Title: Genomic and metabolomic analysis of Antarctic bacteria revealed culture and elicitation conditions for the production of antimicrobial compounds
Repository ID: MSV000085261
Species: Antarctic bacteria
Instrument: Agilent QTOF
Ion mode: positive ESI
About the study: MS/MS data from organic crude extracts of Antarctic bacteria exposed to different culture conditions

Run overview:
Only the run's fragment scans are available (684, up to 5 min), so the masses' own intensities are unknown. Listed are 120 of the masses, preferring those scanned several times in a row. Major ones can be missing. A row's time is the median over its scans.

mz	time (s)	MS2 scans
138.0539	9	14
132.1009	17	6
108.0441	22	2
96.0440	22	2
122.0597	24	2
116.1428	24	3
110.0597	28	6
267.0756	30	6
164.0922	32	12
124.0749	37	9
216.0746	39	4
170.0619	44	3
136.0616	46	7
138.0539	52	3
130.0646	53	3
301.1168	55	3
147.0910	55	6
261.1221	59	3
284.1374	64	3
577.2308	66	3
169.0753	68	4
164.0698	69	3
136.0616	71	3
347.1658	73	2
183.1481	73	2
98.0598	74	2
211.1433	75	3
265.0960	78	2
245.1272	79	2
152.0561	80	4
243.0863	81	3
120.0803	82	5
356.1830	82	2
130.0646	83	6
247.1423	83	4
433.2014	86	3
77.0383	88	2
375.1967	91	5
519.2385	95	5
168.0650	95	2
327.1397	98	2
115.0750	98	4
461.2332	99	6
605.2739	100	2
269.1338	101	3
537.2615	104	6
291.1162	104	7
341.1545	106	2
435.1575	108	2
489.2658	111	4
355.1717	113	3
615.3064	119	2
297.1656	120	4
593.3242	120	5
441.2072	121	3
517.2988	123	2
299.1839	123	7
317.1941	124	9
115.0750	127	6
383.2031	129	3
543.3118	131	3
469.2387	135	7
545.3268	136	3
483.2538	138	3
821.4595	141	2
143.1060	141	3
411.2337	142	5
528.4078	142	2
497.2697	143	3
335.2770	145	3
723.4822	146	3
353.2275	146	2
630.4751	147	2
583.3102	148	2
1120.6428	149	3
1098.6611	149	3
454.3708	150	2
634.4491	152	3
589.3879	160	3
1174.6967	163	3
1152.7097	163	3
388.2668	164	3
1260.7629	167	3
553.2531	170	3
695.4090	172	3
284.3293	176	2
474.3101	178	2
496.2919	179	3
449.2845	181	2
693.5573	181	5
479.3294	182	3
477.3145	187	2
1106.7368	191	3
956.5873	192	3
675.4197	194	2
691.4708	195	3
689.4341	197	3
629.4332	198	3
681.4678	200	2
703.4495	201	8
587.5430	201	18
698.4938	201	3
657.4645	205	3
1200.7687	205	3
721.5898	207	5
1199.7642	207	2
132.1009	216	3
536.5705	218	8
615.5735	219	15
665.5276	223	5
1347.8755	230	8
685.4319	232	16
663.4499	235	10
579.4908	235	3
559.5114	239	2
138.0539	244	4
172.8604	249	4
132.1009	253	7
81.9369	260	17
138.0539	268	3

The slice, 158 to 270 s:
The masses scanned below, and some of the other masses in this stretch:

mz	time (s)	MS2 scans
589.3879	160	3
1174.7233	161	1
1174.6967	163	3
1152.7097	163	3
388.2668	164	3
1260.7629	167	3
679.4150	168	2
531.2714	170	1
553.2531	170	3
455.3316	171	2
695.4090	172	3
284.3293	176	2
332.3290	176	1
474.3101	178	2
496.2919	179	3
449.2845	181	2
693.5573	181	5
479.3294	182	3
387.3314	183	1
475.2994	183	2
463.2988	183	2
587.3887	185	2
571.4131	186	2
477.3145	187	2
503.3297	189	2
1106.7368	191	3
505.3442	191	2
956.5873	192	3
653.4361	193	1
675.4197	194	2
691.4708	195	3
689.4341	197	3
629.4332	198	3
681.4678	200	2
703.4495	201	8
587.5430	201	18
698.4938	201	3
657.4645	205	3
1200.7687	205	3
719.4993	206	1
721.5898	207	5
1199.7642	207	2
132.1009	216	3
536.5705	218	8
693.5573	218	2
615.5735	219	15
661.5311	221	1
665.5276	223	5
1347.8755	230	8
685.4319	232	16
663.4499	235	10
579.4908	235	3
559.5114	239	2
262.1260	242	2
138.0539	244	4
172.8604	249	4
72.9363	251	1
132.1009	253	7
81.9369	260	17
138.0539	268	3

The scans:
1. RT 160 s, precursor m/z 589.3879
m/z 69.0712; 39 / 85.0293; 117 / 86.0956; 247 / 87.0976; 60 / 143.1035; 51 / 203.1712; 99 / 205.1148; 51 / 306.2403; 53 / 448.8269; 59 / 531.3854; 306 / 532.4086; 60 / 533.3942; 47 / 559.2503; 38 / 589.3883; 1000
By mass alone: 86.0956 C5H12N+, 85.0293 C4H5O2+, 69.0712 C5H9+. Commonly read as 86.0956 (leucine or isoleucine immonium), though other structures fit.

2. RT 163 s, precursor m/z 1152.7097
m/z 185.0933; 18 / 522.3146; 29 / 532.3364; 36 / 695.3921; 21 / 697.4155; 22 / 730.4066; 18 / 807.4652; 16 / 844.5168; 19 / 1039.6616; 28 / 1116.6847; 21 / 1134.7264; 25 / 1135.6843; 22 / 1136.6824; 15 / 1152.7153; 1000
Losses from the precursor: NH3 to 1135.6843, 2 H2O to 1116.6847.

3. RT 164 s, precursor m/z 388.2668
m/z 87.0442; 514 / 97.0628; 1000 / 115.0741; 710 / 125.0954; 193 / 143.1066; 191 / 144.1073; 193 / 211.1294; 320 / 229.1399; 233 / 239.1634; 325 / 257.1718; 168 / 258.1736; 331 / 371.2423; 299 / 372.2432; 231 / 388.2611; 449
Best ion formula, uncertain: C20H38NO6+.
Peak assignments: 87.0442 C4H7O2+; 115.0741 C6H11O2+; 125.0954 C8H13O+; 143.1066 C8H15O2+; 239.1634 C14H23O3+ loss of C6H15NO3; 257.1718 C14H25O4+ loss of C6H13NO2; 371.2423 C20H35O6+ loss of NH3

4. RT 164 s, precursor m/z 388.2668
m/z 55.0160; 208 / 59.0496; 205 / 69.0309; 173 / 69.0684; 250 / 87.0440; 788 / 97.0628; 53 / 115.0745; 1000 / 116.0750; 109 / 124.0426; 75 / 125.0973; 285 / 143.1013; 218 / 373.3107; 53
By mass alone: 125.0973 C8H13O+, 87.0440 C4H7O2+, 69.0684 C5H9+, 59.0496 C3H7O+.

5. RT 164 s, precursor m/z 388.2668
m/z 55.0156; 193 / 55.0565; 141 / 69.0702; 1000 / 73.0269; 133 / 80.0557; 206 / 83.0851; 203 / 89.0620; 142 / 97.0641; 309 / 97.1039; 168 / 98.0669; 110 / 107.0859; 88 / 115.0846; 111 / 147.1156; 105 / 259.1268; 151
By mass alone: 115.0846 C5H11N2O+, 107.0859 C8H11+, 83.0851 C6H11+, 73.0269 C3H5O2+, 69.0702 C5H9+.

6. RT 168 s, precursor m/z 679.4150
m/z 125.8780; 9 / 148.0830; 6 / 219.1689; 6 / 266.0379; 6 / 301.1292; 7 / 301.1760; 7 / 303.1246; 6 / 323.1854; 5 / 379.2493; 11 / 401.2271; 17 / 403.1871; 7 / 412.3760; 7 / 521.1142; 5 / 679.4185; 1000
Tentatively CC(C)(C)c1cc(CCC(=O)OCC(CO)(CO)COC(=O)CCc2cc(C(C)(C)C)c(O)c(C(C)(C)C)c2)cc(C(C)(C)C)c1O (C39H60O8, [M+Na]+). Class: Benzene and substituted derivatives. This ion alone may not settle the call.
Peak assignments: 301.1292 C14H21O7+; 303.1246 C17H19O5+; 323.1854 C18H27O5+; 379.2493 C22H35O5+; 403.1871 C24H28NaO4+; 679.4185 precursor

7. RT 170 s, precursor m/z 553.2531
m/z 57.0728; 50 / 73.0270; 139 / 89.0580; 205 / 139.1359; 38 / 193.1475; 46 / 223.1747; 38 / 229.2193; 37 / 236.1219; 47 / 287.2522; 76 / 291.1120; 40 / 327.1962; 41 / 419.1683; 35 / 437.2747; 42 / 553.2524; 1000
By mass alone: 89.0580 C4H9O2+, 73.0270 C3H5O2+. Commonly read as 89.0580 (polyethylene glycol unit), though other structures fit.

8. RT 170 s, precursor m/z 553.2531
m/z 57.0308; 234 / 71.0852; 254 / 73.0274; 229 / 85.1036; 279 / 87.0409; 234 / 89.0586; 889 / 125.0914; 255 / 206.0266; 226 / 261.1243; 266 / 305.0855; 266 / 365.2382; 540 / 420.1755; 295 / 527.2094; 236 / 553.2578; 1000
By mass alone: 89.0586 C4H9O2+, 73.0274 C3H5O2+, 71.0852 C5H11+. Commonly read as 89.0586 (polyethylene glycol unit), though other structures fit.

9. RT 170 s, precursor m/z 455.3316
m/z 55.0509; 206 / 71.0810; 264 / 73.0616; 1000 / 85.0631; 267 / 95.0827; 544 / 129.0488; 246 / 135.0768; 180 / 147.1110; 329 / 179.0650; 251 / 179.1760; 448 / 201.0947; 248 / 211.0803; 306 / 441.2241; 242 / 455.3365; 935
Best ion formula, uncertain: C24H48NaO6+. A better scan would help confirm this. Some main peaks are unassigned, so the spectrum may be mixed.

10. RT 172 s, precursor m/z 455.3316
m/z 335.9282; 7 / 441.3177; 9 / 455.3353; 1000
Best ion formula, uncertain: C24H48NaO6+. A better scan would help confirm this.
Peak assignments: 441.3177 C23H46NaO6+ loss of CH2; 455.3353 precursor

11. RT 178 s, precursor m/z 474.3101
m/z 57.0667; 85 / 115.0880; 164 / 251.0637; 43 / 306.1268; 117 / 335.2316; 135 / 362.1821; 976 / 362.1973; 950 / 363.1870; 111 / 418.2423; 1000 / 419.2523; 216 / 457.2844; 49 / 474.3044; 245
Best ion formula, uncertain: C28H45NO3P+. A better scan would help confirm this. Some main peaks are unassigned, so the spectrum may be mixed.

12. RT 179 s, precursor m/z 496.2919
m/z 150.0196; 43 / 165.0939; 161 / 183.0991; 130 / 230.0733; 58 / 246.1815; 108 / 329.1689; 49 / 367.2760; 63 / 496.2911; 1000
Best ion formula, uncertain: C28H44NNaO3P+. This ion alone may not settle the call.

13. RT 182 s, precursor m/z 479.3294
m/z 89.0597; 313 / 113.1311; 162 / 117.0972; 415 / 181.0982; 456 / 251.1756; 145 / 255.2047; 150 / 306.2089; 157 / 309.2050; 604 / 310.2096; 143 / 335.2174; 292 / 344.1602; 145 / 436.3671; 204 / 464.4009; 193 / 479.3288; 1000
By mass alone: 113.1311 C8H17+, 89.0597 C4H9O2+. Commonly read as 89.0597 (polyethylene glycol unit), though other structures fit.

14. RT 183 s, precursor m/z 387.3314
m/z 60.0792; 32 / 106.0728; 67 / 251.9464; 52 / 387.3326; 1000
Ion formula C23H44N2NaO+; adduct and structure open. This ion alone may not settle the call.

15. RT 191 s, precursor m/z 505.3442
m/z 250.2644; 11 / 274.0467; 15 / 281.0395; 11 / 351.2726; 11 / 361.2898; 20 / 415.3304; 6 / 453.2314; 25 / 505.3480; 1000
Best ion formula, uncertain: C29H49N2O3S+.

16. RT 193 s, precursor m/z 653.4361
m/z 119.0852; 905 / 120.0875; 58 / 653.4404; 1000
Best ion formula, uncertain: C40H61O7+. This ion alone may not settle the call.
Peak assignments: 119.0852 C9H11+; 653.4404 precursor

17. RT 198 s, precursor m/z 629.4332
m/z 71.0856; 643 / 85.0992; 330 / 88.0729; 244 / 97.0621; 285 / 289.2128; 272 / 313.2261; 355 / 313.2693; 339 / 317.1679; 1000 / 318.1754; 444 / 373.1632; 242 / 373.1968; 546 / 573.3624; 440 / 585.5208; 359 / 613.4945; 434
By mass alone: 71.0856 C5H11+.

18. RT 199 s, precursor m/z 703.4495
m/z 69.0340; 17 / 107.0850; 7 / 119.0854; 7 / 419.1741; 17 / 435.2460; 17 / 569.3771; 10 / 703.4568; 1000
Likely formula C42H64O7 ([M+Na]+, ion C42H64NaO7+). A better scan would help confirm this.
Candidates for C42H64O7 [M+Na]+, with the chance of each: CCCCCCCCCCCCCCCCCC(=O)OCC(O)C1OC(c2ccc(C)c(C)c2)OC2COC(c3ccc(C)c(C)c3)OC21 (0.35); none of these (0.65)
Peak assignments: 69.0340 C4H5O+; 107.0850 C8H11+; 119.0854 C9H11+; 435.2460 C26H36NaO4+; 703.4568 precursor

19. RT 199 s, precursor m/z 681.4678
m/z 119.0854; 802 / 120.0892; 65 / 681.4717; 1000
Comes out with scan 18, and the two masses fit one molecule, C42H64O7, as [M+Na]+ there and [M+H]+ here. Without that clue: Best ion formula, uncertain: C35H70O10P+.
Peak assignments: 119.0854 C9H11+; 681.4717 precursor

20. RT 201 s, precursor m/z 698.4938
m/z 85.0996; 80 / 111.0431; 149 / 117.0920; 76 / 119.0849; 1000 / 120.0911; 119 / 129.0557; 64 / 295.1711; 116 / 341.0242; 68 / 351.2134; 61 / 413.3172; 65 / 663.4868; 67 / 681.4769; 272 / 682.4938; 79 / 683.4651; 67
Elutes with scan 18, and together they fit one molecule, C42H64O7, as [M+Na]+ there and [M+NH4]+ here. The ion is then C42H68NO7+.
Candidates for C42H64O7 [M+NH4]+, with the chance of each: CCCCCCCCCCCCCCCCCC(=O)OCC(O)C1OC(c2ccc(C)c(C)c2)OC2COC(c3ccc(C)c(C)c3)OC21 (0.32); none of these (0.68)
Peak assignments: 85.0996 C6H13+; 111.0431 C6H7O2+; 117.0920 C6H13O2+; 119.0849 C9H11+; 129.0557 C6H9O3+; 351.2134 C20H31O5+; 681.4769 C42H65O7+ loss of NH3

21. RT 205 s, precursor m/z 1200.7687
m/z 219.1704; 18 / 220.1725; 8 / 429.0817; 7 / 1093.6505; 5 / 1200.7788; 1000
Tentatively Antioxidant 1010, CC(C)(C)c1cc(CCC(=O)OCC(COC(=O)CCc2cc(C(C)(C)C)c(O)c(C(C)(C)C)c2)(COC(=O)CCc2cc(C(C)(C)C)c(O)c(C(C)(C)C)c2)COC(=O)CCc2cc(C(C)(C)C)c(O)c(C(C)(C)C)c2)cc(C(C)(C)C)c1O (C73H108O12, [M+Na]+). What was isolated is the M+1 isotope of that ion.

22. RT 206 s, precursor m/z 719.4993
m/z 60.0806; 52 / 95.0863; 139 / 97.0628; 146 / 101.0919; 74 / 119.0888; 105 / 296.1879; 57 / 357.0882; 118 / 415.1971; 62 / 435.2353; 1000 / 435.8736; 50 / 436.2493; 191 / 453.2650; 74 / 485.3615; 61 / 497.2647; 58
By mass alone: 95.0863 C7H11+, 60.0806 C3H10N+.

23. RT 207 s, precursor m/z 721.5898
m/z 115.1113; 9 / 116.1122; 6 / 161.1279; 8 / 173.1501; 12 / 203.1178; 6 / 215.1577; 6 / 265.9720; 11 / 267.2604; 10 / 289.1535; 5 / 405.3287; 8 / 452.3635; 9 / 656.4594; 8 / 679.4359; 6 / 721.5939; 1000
Best ion formula, uncertain: C51H77O2+. A better scan would help confirm this.

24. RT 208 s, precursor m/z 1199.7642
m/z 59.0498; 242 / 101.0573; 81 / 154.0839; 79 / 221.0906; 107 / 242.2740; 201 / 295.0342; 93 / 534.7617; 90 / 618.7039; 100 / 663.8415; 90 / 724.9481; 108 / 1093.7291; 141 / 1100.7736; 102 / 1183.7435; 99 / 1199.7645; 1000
Ion formula C73H108NaO12+; adduct and structure open. A better scan would help confirm this.

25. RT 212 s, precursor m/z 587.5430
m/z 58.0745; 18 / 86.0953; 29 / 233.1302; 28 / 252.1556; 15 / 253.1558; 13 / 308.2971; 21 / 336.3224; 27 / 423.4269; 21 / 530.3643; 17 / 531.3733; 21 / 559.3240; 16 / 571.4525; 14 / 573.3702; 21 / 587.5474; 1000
Best ion formula, uncertain: C36H72N2NaO2+. This ion alone may not settle the call.

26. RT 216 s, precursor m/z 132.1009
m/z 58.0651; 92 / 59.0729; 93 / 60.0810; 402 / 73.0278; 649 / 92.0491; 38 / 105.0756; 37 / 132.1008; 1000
Likely formula C6H13NO2 ([M+H]+, ion C6H14NO2+).
Peak assignments: 58.0651 C3H8N+ loss of C3H6O2; 60.0810 C3H10N+ loss of C3H4O2; 73.0278 C3H5O2+ loss of C3H9N; 132.1008 precursor

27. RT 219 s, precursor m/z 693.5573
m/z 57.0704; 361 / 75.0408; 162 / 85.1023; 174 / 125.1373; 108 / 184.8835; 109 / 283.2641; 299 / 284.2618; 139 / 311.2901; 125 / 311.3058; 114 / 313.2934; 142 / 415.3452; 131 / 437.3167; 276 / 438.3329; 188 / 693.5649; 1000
Best ion formula, uncertain: C40H78NaO7+. A better scan would help confirm this.

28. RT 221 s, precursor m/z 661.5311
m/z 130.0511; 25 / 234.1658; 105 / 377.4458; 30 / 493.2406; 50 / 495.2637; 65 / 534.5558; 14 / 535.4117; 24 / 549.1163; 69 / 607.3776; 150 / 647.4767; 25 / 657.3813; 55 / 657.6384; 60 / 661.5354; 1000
Best ion formula, uncertain: C39H74NaO6+. A better scan would help confirm this.

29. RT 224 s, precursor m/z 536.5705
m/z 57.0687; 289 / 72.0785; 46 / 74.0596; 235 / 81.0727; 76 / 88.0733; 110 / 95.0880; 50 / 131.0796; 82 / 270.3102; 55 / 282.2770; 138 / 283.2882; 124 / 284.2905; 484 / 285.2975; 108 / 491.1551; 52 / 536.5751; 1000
Ion formula C36H74NO+; adduct and structure open. A better scan would help confirm this.

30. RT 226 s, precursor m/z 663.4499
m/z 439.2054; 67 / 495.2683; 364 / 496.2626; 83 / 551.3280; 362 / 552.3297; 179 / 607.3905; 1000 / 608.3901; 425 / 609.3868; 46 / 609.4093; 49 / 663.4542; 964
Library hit: Tris(2,4-di-tert-butylphenyl)phosphate; C42H63O4P; [M+H]+; CC(C)(C)c1ccc(OP(=O)(Oc2ccc(C(C)(C)C)cc2C(C)(C)C)Oc2ccc(C(C)(C)C)cc2C(C)(C)C)c(C(C)(C)C)c1. (Organic phosphoric acids and derivatives).
Peak assignments: 439.2054 C26H32O4P+; 495.2683 C30H40O4P+ loss of C12H24; 551.3280 C34H48O4P+ loss of C8H16; 607.3905 C38H56O4P+ loss of C4H8; 663.4542 precursor

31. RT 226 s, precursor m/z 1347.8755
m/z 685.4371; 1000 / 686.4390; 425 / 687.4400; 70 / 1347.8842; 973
Elutes with scan 30, and together they fit one molecule, C42H63O4P, as [M+H]+ there and [2M+Na]+ here. The ion is then C84H126NaO8P2+.

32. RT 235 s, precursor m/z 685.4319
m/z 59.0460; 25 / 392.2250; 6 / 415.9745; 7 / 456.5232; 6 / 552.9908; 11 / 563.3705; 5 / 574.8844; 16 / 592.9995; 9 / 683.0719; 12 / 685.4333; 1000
Elutes with scan 30, and together they fit one molecule, C42H63O4P, as [M+H]+ there and [M+Na]+ here. The ion is then C42H63NaO4P+.

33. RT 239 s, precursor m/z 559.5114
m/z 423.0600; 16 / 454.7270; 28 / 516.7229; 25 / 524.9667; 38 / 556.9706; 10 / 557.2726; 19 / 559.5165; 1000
Ion formula C34H68N2NaO2+; adduct and structure open. This ion alone may not settle the call.

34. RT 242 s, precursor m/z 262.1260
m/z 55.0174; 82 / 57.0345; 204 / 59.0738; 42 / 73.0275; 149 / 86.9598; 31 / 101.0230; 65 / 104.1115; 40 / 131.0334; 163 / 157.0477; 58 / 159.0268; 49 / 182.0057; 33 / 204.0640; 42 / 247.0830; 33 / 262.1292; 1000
Best ion formula, uncertain: C11H20NO6+. A better scan would help confirm this.
Peak assignments: 55.0174 C3H3O+; 57.0345 C3H5O+; 73.0275 C3H5O2+ loss of C8H15NO4; 101.0230 C4H5O3+ loss of C7H15NO3; 131.0334 C5H7O4+ loss of C6H13NO2; 157.0477 C7H9O4+ loss of C4H11NO2; 159.0268 C6H7O5+ loss of C5H13NO; 262.1292 precursor

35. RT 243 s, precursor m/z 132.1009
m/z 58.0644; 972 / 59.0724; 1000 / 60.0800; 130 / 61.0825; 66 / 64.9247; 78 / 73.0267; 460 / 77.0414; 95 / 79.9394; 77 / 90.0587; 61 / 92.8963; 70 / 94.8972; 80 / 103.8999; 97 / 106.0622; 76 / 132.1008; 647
Likely Beta-alanine betaine, C[N+](C)(C)CCC(=O)[O-] or a close isomer (C6H13NO2, [M+H]+). A better scan would help confirm this.
Peak assignments: 58.0644 C3H8N+ dimethyliminium; 60.0800 C3H10N+ protonated trimethylamine; 73.0267 C3H5O2+ loss of C3H9N; 132.1008 precursor

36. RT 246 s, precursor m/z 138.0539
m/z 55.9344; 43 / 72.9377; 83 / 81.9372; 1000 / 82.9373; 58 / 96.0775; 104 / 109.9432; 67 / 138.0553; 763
Ion formula C7H8NO2+; adduct and structure open. A better scan would help confirm this. Some main peaks are unassigned, so the spectrum may be mixed.

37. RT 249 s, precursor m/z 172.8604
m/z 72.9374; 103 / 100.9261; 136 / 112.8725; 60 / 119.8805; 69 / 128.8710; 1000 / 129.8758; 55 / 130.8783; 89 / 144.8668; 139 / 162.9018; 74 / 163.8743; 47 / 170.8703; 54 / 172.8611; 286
Likely inorganic or metal-containing ion.

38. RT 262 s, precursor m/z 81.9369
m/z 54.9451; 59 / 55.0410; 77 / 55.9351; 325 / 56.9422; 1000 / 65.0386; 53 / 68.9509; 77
Likely inorganic or metal-containing ion.

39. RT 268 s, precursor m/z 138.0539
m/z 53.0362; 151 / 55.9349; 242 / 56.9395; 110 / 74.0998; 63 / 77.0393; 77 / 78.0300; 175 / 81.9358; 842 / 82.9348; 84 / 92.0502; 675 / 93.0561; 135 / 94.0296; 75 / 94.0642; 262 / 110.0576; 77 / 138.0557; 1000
Ion formula C7H8NO2+; adduct and structure open.

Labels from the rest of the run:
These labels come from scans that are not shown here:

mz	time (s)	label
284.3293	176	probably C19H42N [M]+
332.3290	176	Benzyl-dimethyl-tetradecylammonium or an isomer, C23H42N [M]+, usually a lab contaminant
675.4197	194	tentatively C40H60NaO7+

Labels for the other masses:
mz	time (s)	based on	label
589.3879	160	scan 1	not assigned
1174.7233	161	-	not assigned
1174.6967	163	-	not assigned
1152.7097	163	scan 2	not assigned
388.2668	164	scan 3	tentatively C20H38NO6+
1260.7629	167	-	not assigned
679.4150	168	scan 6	tentatively CC(C)(C)c1cc(CCC(=O)OCC(CO)(CO)COC(=O)CCc2cc(C(C)(C)C)c(O)c(C(C)(C)C)c2)cc(C(C)(C)C)c1O, C39H60O8 [M+Na]+, usually a lab contaminant
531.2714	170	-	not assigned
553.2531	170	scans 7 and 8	not assigned
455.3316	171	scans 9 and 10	tentatively C24H48NaO6+ (the spectrum may be mixed)
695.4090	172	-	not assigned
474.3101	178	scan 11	tentatively C28H45NO3P+ (the spectrum may be mixed)
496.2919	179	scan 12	tentatively C28H44NNaO3P+
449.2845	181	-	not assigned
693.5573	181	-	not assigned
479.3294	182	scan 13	not assigned
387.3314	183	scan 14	probably C23H44N2NaO+
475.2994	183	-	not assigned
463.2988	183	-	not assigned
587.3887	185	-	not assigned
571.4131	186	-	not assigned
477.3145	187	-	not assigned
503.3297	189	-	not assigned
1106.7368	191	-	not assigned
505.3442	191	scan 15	tentatively C29H49N2O3S+
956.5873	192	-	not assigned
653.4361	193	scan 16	tentatively C40H61O7+
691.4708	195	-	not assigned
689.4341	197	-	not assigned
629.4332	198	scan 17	not assigned
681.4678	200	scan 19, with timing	tentatively C35H70O10P+, though it may just be [M+H]+ of the molecule that gives 703.4495 (C42H64O7)
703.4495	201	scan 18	probably C42H64O7 [M+Na]+
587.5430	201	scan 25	tentatively C36H72N2NaO2+
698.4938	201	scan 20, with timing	probably [M+NH4]+ of the molecule that gives 703.4495 (C42H64O7)
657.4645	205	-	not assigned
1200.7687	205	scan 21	perhaps an isotope peak of C73H108NaO12+
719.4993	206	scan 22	not assigned
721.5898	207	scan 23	tentatively C51H77O2+
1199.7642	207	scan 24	probably C73H108NaO12+
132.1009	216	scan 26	probably C6H13NO2 [M+H]+
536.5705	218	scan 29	probably C36H74NO+
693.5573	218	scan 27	tentatively C40H78NaO7+
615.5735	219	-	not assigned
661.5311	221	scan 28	tentatively C39H74NaO6+
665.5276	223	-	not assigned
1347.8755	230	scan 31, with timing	probably [2M+Na]+ of the molecule that gives 663.4499 (putatively Tris(2,4-di-tert-butylphenyl)phosphate), usually a lab contaminant
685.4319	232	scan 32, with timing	probably [M+Na]+ of the molecule that gives 663.4499 (putatively Tris(2,4-di-tert-butylphenyl)phosphate), usually a lab contaminant
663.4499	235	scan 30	putatively Tris(2,4-di-tert-butylphenyl)phosphate, C42H63O4P [M+H]+, usually a lab contaminant
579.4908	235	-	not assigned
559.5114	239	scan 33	probably C34H68N2NaO2+
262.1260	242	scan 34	tentatively C11H20NO6+
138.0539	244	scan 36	probably C7H8NO2+ (the spectrum may be mixed)
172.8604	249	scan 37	probably an inorganic or metal-containing ion
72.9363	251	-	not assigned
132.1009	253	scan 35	likely Beta-alanine betaine or an isomer, C6H13NO2 [M+H]+
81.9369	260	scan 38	probably an inorganic or metal-containing ion
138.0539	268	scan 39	probably C7H8NO2+

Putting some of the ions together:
- At 201 s, 2 masses probably come from one molecule, C42H64O7: 703.4495 [M+Na]+ and 698.4938 [M+NH4]+.
- At 235 s, 3 masses probably come from one molecule, putatively Tris(2,4-di-tert-butylphenyl)phosphate (C42H63O4P), usually a lab contaminant: 663.4499 [M+H]+, 685.4319 [M+Na]+ and 1347.8755 [2M+Na]+.